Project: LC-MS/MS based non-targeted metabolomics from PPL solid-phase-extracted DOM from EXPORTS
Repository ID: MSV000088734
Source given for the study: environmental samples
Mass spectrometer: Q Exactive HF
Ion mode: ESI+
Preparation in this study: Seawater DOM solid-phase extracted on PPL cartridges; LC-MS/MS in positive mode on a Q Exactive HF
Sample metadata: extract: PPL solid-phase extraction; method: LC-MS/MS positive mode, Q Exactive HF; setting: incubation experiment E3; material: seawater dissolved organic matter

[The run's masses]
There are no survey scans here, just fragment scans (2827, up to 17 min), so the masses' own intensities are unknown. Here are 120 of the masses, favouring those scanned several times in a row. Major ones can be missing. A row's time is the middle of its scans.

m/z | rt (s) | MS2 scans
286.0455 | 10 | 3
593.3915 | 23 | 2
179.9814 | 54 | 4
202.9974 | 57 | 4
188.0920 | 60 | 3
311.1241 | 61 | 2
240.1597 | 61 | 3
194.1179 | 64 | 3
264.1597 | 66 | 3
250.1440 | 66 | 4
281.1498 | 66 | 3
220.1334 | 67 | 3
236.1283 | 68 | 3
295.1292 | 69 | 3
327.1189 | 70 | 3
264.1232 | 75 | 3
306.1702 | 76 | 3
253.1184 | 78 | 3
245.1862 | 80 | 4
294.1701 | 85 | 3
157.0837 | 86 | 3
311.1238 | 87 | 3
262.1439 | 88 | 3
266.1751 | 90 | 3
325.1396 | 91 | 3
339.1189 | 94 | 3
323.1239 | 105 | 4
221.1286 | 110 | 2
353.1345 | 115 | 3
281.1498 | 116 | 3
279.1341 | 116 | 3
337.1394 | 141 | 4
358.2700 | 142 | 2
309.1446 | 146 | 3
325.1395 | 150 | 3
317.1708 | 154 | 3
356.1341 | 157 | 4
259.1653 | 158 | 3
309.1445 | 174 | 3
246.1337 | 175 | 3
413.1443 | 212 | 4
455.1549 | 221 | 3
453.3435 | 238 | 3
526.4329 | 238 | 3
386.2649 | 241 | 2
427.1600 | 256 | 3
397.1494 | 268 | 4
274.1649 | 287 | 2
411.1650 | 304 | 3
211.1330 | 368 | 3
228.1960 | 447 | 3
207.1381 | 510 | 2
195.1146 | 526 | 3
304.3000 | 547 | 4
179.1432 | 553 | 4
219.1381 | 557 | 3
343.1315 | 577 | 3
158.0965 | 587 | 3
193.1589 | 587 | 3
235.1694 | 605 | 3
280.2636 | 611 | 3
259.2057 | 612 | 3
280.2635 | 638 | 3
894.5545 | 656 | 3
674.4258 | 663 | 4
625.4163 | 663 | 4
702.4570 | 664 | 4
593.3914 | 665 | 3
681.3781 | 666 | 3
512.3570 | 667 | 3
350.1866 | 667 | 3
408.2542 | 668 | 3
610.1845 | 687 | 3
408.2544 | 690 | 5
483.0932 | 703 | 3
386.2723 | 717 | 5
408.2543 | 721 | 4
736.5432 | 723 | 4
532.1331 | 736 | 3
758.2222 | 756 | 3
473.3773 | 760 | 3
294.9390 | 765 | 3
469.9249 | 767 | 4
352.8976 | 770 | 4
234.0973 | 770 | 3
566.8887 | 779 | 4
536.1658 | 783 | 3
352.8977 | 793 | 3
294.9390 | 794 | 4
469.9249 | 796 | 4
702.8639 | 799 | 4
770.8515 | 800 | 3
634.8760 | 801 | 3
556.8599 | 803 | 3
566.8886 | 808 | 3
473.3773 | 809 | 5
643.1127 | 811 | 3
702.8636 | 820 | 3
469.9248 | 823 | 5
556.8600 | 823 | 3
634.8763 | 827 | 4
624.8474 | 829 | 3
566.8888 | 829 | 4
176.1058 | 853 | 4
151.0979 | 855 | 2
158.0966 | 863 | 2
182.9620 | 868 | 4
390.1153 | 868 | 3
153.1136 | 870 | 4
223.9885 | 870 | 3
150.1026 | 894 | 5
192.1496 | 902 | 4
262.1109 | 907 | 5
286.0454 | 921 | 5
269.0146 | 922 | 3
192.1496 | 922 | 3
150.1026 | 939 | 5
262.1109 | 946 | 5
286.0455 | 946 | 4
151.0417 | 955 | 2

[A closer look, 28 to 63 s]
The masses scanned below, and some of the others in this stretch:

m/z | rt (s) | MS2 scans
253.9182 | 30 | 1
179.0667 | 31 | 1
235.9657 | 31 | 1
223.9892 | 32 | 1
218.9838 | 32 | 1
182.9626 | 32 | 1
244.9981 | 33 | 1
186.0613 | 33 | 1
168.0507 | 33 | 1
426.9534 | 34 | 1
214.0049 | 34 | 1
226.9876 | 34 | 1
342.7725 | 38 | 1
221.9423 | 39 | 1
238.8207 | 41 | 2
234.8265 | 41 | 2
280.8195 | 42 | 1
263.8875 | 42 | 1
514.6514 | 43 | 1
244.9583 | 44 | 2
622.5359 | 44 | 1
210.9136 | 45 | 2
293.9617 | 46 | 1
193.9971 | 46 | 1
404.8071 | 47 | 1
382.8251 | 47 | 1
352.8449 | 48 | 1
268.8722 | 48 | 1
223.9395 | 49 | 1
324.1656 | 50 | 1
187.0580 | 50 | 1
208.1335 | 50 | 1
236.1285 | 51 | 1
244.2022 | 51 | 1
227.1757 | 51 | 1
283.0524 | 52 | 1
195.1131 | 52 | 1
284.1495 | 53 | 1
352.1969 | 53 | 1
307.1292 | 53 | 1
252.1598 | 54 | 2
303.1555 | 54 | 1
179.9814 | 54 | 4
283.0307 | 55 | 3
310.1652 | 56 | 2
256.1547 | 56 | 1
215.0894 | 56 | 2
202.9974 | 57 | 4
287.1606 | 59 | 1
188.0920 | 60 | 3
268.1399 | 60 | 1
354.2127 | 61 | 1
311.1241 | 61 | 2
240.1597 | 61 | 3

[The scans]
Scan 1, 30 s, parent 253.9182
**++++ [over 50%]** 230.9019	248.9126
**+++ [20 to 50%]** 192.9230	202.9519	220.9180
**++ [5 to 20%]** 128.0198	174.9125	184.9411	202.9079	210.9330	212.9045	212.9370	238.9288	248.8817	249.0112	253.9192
Likely inorganic or metal-containing ion.

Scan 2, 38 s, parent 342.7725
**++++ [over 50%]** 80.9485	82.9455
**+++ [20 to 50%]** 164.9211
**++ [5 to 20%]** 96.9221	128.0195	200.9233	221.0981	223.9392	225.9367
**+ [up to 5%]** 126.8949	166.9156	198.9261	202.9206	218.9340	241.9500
Likely inorganic or metal-containing ion.

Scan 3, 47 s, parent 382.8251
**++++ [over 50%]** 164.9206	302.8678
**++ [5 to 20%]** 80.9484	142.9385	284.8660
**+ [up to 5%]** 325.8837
Likely inorganic or metal-containing ion.

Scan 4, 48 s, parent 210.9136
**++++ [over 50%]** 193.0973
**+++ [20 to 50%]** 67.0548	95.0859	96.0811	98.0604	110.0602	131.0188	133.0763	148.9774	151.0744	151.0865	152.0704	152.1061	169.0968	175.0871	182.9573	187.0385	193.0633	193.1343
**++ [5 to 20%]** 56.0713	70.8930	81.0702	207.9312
No formula scored well. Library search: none.

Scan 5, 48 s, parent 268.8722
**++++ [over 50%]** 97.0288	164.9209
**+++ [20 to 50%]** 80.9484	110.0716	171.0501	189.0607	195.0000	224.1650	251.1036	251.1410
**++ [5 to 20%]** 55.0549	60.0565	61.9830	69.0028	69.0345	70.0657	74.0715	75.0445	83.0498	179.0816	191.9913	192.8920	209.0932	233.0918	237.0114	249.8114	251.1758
Likely inorganic or metal-containing ion. A better scan would help confirm this.

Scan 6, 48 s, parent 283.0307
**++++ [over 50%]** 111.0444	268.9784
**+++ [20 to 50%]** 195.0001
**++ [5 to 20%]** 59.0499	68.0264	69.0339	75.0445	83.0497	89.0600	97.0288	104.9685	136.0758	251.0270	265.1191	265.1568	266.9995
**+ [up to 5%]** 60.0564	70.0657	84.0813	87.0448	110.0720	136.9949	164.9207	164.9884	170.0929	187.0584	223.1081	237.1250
Likely inorganic or metal-containing ion. A better scan would help confirm this.

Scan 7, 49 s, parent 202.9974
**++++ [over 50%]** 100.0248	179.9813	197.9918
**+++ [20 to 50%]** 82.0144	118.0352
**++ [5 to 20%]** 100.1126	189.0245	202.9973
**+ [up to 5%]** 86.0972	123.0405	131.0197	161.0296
Reads as magnesium adduct ion (MgC4H7N2O4S+).

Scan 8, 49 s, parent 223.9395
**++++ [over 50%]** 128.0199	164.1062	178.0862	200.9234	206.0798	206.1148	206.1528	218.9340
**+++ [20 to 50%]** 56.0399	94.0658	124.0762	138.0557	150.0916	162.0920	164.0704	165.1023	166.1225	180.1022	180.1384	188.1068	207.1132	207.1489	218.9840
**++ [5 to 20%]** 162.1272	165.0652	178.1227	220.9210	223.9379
No formula scored well. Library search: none.

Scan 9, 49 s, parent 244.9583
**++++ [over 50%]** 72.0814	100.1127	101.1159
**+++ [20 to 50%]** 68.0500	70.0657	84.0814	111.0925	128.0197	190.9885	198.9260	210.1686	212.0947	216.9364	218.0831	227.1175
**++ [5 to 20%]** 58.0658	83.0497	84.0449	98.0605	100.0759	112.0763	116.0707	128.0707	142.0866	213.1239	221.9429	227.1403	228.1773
Likely inorganic or metal-containing ion. A better scan would help confirm this.

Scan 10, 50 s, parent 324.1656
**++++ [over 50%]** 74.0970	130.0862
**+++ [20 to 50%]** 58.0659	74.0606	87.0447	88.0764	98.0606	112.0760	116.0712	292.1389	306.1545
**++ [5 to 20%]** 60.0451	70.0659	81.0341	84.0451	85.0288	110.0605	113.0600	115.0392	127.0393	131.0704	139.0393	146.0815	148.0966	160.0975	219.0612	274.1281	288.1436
Likely formula C13H25NO8 ([M+H]+, ion C13H26NO8+). Likely class: Organooxygen compounds.
Peak formulas, by exact mass:
  58.0659 C3H8N+
  60.0451 C2H6NO+
  70.0659 C4H8N+
  74.0606 C3H8NO+
  74.0970 C4H12N+
  81.0341 C5H5O+
  84.0451 C4H6NO+
  85.0288 C4H5O2+
  87.0447 C4H7O2+
  88.0764 C4H10NO+
  98.0606 C5H8NO+
  110.0605 C6H8NO+
  112.0760 C6H10NO+
  113.0600 C6H9O2+
  115.0392 C5H7O3+
  116.0712 C5H10NO2+
  127.0393 C6H7O3+
  130.0862 C6H12NO2+ loss of C7H14O6
  131.0704 C6H11O3+ loss of C7H15NO5
  139.0393 C7H7O3+
  146.0815 C6H12NO3+ loss of C7H14O5
  148.0966 C6H14NO3+ loss of C7H12O5
  160.0975 C7H14NO3+ loss of C6H12O5

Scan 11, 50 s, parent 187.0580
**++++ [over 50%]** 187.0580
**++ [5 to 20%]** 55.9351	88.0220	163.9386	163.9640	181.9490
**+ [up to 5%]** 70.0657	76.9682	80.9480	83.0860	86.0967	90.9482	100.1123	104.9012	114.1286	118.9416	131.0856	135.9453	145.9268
No formula scored well. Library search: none.

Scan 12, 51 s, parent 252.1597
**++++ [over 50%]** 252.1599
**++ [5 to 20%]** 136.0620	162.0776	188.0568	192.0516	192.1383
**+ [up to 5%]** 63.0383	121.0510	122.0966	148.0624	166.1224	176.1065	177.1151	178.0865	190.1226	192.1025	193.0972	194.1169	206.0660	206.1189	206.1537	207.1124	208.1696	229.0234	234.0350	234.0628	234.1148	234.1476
Ion formula C14H22NO3+; adduct and structure open. A better scan would help confirm this.

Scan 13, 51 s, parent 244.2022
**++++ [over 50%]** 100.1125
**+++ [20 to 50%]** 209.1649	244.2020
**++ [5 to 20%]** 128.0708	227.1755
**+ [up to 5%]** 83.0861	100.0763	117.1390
[M+H]+ of C12H25N3O2; best candidate, uncertain: N'-(6-aminohexyl)hexanediamide, NCCCCCCNC(=O)CCCCC(N)=O.
Peak formulas, by exact mass:
  83.0861 C6H11+ loss of C6H15N3O2
  100.1125 C6H14N+ loss of C6H12N2O2
  117.1390 C6H17N2+ loss of C6H9NO2
  128.0708 C6H10NO2+ loss of C6H16N2
  209.1649 C12H21N2O+ loss of H2O + NH3
  227.1755 C12H23N2O2+ loss of NH3
  244.2020 precursor
Candidates for C12H25N3O2 [M+H]+, with the chance of each:
  0.52 N'-(6-aminohexyl)hexanediamide, NCCCCCCNC(=O)CCCCC(N)=O
  0.48 something else

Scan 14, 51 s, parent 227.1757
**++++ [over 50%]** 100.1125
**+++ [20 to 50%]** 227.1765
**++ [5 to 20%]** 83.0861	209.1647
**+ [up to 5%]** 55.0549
[M+H]+ of C12H22N2O2; best candidate, uncertain: 1,8-diazacyclotetradecane-2,7-dione, O=C1CCCCC(=O)NCCCCCCN1.
Peak formulas, by exact mass:
  55.0549 C4H7+ loss of C8H16N2O2
  83.0861 C6H11+ loss of C6H12N2O2
  100.1125 C6H14N+ loss of C6H9NO2
  209.1647 C12H21N2O+ loss of H2O
  227.1765 precursor
Candidates for C12H22N2O2 [M+H]+, with the chance of each:
  0.64 1,8-diazacyclotetradecane-2,7-dione, O=C1CCCCC(=O)NCCCCCCN1
  0.36 something else

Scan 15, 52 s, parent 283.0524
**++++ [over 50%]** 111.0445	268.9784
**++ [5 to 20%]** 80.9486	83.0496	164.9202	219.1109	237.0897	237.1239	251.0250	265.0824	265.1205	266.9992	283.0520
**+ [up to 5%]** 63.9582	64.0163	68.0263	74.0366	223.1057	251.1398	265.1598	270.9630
By mass alone: 83.0496 C5H7O+. No formula scored well. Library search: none.

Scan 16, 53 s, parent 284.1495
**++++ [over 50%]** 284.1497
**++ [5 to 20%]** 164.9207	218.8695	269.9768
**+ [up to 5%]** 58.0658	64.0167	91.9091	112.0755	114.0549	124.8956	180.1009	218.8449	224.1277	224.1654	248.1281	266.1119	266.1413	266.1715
Tentative composition C14H22NO5+. A better scan would help confirm this.

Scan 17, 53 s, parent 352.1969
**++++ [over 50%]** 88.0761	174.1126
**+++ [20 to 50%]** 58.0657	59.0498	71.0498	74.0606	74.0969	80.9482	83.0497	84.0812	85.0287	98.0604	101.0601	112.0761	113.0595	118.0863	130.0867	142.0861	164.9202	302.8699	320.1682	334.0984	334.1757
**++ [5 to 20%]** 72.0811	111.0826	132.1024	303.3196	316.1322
Likely formula C15H29NO8 ([M+H]+, ion C15H30NO8+).
Peak formulas, by exact mass:
  58.0657 C3H8N+
  59.0498 C3H7O+
  71.0498 C4H7O+
  72.0811 C4H10N+
  74.0606 C3H8NO+
  74.0969 C4H12N+
  83.0497 C5H7O+
  84.0812 C5H10N+
  85.0287 C4H5O2+
  88.0761 C4H10NO+
  98.0604 C5H8NO+
  101.0601 C5H9O2+
  112.0761 C6H10NO+
  113.0595 C6H9O2+
  118.0863 C5H12NO2+
  130.0867 C6H12NO2+
  132.1024 C6H14NO2+
  142.0861 C7H12NO2+
  174.1126 C8H16NO3+ loss of C7H14O5
Candidates for C15H29NO8 [M+H]+, with the chance of each:
  0.10 COC1OC(C)C(OC2OC(C)C(O)C(O)C2O)C(N(C)C)C1O (in silico)
  0.03 COC1OC(C)C(O)C(O)C1OC1OC(C)C(O)C(N(C)C)C1O (in silico)
  0.87 something else

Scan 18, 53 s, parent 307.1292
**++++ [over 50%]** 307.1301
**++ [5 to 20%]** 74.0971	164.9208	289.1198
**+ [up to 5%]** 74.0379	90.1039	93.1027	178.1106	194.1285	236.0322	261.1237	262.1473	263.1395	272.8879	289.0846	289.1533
Tentative composition C15H19N2O5+. A better scan would help confirm this.

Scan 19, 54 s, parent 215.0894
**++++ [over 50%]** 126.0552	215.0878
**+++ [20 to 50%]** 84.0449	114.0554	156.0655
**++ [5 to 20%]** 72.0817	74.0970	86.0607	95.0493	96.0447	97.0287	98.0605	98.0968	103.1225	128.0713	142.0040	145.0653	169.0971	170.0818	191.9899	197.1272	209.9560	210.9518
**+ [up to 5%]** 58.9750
By mass alone: 170.0818 C8H12NO3+, 98.0605 C5H8NO+, 96.0447 C5H6NO+, 86.0607 C4H8NO+, 84.0449 C4H6NO+. No formula scored well. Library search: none.

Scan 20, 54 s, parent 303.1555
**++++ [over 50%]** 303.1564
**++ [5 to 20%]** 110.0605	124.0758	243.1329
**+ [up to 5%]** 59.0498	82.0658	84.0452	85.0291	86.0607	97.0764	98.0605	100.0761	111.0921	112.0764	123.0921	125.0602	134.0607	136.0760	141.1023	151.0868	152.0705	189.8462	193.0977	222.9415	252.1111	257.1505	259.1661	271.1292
Tentative composition C13H23N2O6+. A better scan would help confirm this.
Peak formulas, by exact mass:
  59.0498 C3H7O+
  82.0658 C5H8N+
  84.0452 C4H6NO+
  85.0291 C4H5O2+
  86.0607 C4H8NO+
  97.0764 C5H9N2+
  98.0605 C5H8NO+
  100.0761 C5H10NO+
  110.0605 C6H8NO+ loss of C7H15NO5
  111.0921 C6H11N2+ loss of C7H12O6
  112.0764 C6H10NO+ loss of C7H13NO5
  123.0921 C7H11N2+ loss of C6H12O6
  124.0758 C7H10NO+ loss of C6H13NO5
  125.0602 C7H9O2+ loss of C6H14N2O4
  134.0607 C8H8NO+
  136.0760 C8H10NO+ loss of C5H13NO5
  141.1023 C7H13N2O+ loss of C6H10O5
  151.0868 C8H11N2O+ loss of C5H12O5
  152.0705 C8H10NO2+ loss of C5H13NO4
  193.0977 C10H13N2O2+
  252.1111 C12H16N2O4+•
  257.1505 C12H21N2O4+ loss of CH2O2
  259.1661 C12H23N2O4+ loss of CO2
  271.1292 C12H19N2O5+ loss of CH4O
  303.1564 precursor

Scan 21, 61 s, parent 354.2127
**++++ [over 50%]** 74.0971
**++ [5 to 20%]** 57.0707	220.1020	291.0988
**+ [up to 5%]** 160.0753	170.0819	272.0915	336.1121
By mass alone: 74.0971 C4H12N+. Ranked ion formulas (unconfirmed): C15H32NO8+, score 0.30. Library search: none.

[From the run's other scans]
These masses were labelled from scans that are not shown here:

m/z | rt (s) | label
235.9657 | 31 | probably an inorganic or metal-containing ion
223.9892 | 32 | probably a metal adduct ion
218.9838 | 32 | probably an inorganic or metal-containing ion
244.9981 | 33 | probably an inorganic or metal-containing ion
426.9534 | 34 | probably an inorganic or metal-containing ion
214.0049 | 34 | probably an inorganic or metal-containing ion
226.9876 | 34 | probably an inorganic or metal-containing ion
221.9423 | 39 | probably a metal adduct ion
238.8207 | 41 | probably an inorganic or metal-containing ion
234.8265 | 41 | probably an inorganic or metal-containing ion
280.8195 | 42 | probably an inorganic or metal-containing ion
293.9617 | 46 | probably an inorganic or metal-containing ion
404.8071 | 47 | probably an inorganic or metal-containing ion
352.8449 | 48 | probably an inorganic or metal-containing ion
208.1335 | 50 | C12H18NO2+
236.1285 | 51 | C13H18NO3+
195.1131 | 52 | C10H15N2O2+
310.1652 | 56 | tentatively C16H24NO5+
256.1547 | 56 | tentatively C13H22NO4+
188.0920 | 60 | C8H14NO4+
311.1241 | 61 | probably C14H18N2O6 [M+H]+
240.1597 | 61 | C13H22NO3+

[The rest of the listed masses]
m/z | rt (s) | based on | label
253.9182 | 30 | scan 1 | probably an inorganic or metal-containing ion
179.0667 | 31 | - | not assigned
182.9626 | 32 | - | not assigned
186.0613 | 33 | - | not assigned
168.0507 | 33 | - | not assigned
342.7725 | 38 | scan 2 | probably an inorganic or metal-containing ion
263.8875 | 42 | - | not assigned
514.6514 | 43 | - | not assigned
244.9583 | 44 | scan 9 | probably an inorganic or metal-containing ion
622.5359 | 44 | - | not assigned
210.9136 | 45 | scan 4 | not assigned
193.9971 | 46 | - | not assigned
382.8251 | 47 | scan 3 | probably an inorganic or metal-containing ion
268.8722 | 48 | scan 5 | probably an inorganic or metal-containing ion
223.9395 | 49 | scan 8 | not assigned
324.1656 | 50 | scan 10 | probably C13H25NO8 [M+H]+
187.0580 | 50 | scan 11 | not assigned
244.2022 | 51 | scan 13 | tentatively N'-(6-aminohexyl)hexanediamide, C12H25N3O2 [M+H]+, usually a lab contaminant
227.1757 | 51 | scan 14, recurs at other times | tentatively 1,8-diazacyclotetradecane-2,7-dione, C12H22N2O2 [M+H]+, usually a lab contaminant (perhaps background, or a peak's tail)
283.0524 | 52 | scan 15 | not assigned
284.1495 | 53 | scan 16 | tentatively C14H22NO5+
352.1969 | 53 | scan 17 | probably C15H29NO8 [M+H]+
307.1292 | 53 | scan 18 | tentatively C15H19N2O5+
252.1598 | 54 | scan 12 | probably C14H22NO3+
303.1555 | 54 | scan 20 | tentatively C13H23N2O6+
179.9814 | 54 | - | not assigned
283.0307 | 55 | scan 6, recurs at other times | probably an inorganic or metal-containing ion (perhaps background, or a peak's tail)
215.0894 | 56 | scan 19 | not assigned
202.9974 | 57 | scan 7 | probably a magnesium adduct ion
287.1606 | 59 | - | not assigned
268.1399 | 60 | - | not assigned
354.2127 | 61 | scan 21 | not assigned